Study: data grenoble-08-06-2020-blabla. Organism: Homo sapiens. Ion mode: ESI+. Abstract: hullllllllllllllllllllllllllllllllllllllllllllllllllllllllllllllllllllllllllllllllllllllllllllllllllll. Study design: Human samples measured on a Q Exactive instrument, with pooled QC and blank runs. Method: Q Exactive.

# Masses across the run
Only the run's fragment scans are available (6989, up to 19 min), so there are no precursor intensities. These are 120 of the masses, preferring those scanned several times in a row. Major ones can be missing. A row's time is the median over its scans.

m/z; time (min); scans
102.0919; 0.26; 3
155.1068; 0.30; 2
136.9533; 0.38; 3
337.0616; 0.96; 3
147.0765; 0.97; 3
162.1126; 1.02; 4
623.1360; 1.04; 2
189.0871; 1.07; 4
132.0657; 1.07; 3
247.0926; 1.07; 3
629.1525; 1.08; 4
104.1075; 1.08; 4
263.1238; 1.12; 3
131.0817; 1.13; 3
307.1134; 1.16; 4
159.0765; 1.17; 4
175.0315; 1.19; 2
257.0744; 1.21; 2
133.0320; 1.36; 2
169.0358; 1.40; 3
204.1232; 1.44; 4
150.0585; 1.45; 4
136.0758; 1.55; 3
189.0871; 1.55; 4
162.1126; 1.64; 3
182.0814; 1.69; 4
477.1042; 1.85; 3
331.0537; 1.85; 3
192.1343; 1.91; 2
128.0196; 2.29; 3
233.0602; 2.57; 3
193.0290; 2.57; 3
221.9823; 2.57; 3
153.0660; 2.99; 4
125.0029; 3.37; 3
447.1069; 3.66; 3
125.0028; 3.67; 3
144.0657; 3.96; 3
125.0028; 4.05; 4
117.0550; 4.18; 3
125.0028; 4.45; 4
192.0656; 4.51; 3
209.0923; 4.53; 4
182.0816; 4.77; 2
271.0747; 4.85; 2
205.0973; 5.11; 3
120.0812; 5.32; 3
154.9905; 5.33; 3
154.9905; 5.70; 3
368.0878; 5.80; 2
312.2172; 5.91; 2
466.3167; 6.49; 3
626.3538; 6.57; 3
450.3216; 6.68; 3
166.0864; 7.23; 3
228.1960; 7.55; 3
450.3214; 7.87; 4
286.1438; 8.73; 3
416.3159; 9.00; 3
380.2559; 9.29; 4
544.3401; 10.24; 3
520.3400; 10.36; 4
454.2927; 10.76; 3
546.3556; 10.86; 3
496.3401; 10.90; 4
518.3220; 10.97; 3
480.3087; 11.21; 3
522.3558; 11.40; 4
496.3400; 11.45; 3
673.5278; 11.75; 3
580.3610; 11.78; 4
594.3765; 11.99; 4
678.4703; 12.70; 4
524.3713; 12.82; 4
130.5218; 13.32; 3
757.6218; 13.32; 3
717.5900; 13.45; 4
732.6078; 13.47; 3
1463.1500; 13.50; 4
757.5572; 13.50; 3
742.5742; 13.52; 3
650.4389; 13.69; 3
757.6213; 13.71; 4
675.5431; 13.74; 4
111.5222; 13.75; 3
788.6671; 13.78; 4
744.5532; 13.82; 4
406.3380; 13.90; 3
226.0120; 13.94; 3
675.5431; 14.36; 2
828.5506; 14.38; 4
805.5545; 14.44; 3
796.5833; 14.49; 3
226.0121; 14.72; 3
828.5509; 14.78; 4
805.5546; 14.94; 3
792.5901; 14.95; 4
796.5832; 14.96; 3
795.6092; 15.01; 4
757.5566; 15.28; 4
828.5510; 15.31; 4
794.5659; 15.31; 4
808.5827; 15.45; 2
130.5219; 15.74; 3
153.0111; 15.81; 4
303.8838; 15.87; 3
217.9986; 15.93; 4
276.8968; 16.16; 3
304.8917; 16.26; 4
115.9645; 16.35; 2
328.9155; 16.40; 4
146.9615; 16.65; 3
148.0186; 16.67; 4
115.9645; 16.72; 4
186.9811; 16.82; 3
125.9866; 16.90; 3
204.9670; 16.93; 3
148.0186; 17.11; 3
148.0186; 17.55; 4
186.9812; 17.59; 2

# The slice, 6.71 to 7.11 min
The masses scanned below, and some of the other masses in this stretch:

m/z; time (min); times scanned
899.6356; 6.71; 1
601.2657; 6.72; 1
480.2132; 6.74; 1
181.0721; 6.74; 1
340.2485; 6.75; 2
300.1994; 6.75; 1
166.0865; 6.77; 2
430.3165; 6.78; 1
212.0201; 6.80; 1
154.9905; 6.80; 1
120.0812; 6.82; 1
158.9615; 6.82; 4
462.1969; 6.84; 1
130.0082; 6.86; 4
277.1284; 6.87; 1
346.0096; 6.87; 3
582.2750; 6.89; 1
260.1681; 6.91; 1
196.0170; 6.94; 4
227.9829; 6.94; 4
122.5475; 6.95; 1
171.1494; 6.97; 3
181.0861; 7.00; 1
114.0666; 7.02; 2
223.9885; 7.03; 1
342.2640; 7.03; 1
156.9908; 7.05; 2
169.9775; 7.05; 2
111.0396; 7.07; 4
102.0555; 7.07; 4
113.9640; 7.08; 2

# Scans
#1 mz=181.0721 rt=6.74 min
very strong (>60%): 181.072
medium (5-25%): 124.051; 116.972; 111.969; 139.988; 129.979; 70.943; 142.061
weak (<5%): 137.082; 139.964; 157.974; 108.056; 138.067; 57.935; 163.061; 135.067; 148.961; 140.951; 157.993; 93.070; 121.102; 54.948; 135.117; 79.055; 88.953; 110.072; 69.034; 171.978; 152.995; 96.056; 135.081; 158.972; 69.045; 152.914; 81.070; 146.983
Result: Ion C7H9N4O2+, likely [M+H]+ of C7H8N4O2; structure open.

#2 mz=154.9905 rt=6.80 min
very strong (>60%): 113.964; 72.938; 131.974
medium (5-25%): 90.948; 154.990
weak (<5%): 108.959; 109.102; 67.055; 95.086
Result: Likely inorganic or metal-containing ion. Confidence 0.80.

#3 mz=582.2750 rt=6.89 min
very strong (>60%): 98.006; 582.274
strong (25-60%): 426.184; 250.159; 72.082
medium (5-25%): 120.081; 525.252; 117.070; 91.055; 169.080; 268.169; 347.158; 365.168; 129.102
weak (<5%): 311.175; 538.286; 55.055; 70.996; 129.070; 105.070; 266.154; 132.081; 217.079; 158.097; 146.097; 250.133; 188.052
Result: [M+H]+ of C30H39N5O5S; best candidate, uncertain: CNC(=O)NC(C(=O)NC(Cc1ccccc1)CC(O)C(Cc1ccccc1)NC(=O)OCc1cncs1)C(C)C. Confidence 0.54. Class: Carboxylic acids and derivatives.
Peak formulas, by exact mass:
55.055: C4H7+
72.082: C4H10N+
91.055: C7H7+
98.006: C4H4NS+
117.070: C9H9+
120.081: C8H10N+
129.102: C6H13N2O+
169.080: C8H13N2S+
250.159: C10H24N3O2S+
538.286: C29H40N5O3S+ (loss of CO2)
582.274: C30H40N5O5S+ (precursor)
Candidates for C30H39N5O5S [M+H]+, with the chance of each:
CNC(=O)NC(C(=O)NC(Cc1ccccc1)CC(O)C(Cc1ccccc1)NC(=O)OCc1cncs1)C(C)C: 0.54
CC(C)C(NC(=O)CN)C(=O)NC(Cc1ccccc1)CC(O)C(Cc1ccccc1)NC(=O)OCc1cncs1 (in silico): 0.03
not listed: 0.43

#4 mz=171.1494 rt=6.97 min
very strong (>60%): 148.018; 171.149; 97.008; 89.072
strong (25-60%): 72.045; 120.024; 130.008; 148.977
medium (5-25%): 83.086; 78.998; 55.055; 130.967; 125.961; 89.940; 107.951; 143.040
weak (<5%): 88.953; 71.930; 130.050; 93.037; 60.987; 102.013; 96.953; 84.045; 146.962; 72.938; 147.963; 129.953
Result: Ion C9H19N2O+, likely [M+H]+ of C9H18N2O; structure open. Much of the strong signal is not assigned to this ion.

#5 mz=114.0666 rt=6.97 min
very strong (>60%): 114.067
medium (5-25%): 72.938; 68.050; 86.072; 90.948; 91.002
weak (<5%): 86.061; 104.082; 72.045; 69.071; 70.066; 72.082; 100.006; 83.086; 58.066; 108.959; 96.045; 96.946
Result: Best ion formula, uncertain: C4H8N3O+. The call may need more than this one scan.

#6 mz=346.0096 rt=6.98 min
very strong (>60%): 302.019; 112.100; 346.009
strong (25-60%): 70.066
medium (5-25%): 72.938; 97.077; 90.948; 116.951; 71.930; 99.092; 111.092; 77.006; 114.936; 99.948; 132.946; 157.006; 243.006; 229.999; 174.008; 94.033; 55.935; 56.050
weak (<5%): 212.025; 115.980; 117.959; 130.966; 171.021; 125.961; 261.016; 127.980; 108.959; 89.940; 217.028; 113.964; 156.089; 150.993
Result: Likely iron adduct ion: FeC10H14N2O8+. Confidence 0.67.

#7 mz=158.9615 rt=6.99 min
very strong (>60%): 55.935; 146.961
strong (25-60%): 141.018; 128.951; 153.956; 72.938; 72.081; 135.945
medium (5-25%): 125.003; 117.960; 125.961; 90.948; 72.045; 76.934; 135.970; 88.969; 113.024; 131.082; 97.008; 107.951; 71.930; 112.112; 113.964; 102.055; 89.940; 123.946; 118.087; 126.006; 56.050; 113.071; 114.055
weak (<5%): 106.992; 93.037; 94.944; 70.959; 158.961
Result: Likely salt cluster ion. Confidence 0.97.

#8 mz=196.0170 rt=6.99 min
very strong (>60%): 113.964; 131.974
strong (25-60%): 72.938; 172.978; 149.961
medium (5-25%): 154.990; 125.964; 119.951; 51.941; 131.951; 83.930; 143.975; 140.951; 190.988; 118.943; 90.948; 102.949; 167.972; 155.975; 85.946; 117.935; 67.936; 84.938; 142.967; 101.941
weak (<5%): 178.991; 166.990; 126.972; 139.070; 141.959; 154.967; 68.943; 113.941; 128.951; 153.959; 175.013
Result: Likely inorganic or metal-containing ion. Confidence 0.80.

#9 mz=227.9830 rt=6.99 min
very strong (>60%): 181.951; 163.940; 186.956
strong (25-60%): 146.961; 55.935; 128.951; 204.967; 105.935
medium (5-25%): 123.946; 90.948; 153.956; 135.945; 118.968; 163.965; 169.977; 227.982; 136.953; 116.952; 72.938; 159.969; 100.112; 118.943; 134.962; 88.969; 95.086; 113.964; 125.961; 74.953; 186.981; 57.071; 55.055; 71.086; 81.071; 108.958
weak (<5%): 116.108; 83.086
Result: Likely inorganic or metal-containing ion. Confidence 0.80.

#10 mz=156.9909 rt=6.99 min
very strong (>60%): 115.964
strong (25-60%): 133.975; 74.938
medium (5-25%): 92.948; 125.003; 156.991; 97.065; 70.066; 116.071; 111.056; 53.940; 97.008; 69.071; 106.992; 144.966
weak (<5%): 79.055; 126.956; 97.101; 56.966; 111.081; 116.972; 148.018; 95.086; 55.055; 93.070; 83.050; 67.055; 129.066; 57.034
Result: Likely inorganic or metal-containing ion. Confidence 0.80.

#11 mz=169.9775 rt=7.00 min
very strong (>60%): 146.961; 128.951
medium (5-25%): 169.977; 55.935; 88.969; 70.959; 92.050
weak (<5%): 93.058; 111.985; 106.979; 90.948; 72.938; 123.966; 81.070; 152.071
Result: Likely inorganic or metal-containing ion. Confidence 0.80.

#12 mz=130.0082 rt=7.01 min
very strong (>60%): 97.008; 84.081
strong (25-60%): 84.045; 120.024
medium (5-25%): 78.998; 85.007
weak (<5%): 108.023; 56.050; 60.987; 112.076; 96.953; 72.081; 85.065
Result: Likely aluminium adduct ion: AlC3H5NO3+. Confidence 0.52.

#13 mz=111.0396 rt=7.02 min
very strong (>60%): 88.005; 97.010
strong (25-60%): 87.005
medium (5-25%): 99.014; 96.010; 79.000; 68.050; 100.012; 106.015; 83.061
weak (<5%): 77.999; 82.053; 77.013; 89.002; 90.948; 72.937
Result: No formula scored well. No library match.

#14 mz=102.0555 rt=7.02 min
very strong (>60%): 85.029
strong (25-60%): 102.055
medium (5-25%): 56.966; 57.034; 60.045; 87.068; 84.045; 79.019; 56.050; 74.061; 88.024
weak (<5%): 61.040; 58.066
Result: Ion C4H8NO2+, likely [M+H]+ of C4H7NO2; structure open. Confidence 0.75.
Peak formulas, by exact mass:
56.050: C3H6N+ (loss of CH2O2)
57.034: C3H5O+ (loss of CH3NO)
60.045: C2H6NO+ (loss of C2H2O)
74.061: C3H8NO+ (loss of CO)
84.045: C4H6NO+ (loss of H2O)
85.029: C4H5O2+ (loss of NH3)
102.055: C4H8NO2+ (precursor)
Candidates for C4H7NO2 [M+H]+, with the chance of each:
Acetoacetamide, CC(=O)CC(N)=O: 0.27
not listed: 0.73

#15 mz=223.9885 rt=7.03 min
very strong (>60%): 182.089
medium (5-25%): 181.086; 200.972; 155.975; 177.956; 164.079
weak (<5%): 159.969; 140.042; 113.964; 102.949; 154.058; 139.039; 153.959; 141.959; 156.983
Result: Likely inorganic or metal-containing ion. This scan alone may not settle the call. Confidence 0.78.

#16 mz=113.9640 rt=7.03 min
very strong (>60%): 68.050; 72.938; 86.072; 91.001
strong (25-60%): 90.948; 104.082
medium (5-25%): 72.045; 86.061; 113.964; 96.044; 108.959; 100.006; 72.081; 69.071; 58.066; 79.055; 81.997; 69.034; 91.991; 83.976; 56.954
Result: Likely iron adduct ion: FeC2H4NO+. Confidence 0.97.

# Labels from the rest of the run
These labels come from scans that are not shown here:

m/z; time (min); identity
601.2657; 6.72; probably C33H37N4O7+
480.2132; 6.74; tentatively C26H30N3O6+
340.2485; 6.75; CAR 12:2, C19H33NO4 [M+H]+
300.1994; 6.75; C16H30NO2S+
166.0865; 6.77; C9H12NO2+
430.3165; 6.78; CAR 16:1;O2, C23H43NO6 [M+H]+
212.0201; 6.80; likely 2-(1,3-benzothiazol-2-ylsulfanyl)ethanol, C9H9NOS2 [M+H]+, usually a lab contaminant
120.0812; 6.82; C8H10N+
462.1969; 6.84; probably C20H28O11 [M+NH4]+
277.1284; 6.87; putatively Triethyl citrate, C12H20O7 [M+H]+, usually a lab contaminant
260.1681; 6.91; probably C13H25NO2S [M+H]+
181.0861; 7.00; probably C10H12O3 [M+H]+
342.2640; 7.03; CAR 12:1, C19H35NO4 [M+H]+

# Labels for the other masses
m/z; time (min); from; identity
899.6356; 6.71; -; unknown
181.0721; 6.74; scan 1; probably C7H8N4O2 [M+H]+
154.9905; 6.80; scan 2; probably an inorganic or metal-containing ion
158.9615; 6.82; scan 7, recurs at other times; probably a salt cluster ion (perhaps background, or a peak's tail)
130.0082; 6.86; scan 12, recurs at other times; probably an aluminium adduct ion (perhaps background, or a peak's tail)
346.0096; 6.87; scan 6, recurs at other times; probably an iron adduct ion (perhaps background, or a peak's tail)
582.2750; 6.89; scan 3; tentatively CNC(=O)NC(C(=O)NC(Cc1ccccc1)CC(O)C(Cc1ccccc1)NC(=O)OCc1cncs1)C(C)C, C30H39N5O5S [M+H]+
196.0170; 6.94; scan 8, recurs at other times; probably an inorganic or metal-containing ion (perhaps background, or a peak's tail)
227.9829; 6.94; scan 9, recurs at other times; probably an inorganic or metal-containing ion (perhaps background, or a peak's tail)
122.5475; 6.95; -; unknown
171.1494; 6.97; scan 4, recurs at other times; probably C9H18N2O [M+H]+ (the spectrum may be mixed) (perhaps background, or a peak's tail)
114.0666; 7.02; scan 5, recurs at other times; tentatively C4H8N3O+ (perhaps background, or a peak's tail)
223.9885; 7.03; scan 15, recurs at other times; probably an inorganic or metal-containing ion (perhaps background, or a peak's tail)
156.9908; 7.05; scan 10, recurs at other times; probably an inorganic or metal-containing ion (perhaps background, or a peak's tail)
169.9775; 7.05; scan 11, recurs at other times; probably an inorganic or metal-containing ion (perhaps background, or a peak's tail)
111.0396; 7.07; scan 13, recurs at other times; unknown (perhaps background, or a peak's tail)
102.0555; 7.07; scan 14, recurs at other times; probably C4H7NO2 [M+H]+ (perhaps background, or a peak's tail)
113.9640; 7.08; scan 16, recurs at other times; probably an iron adduct ion (perhaps background, or a peak's tail)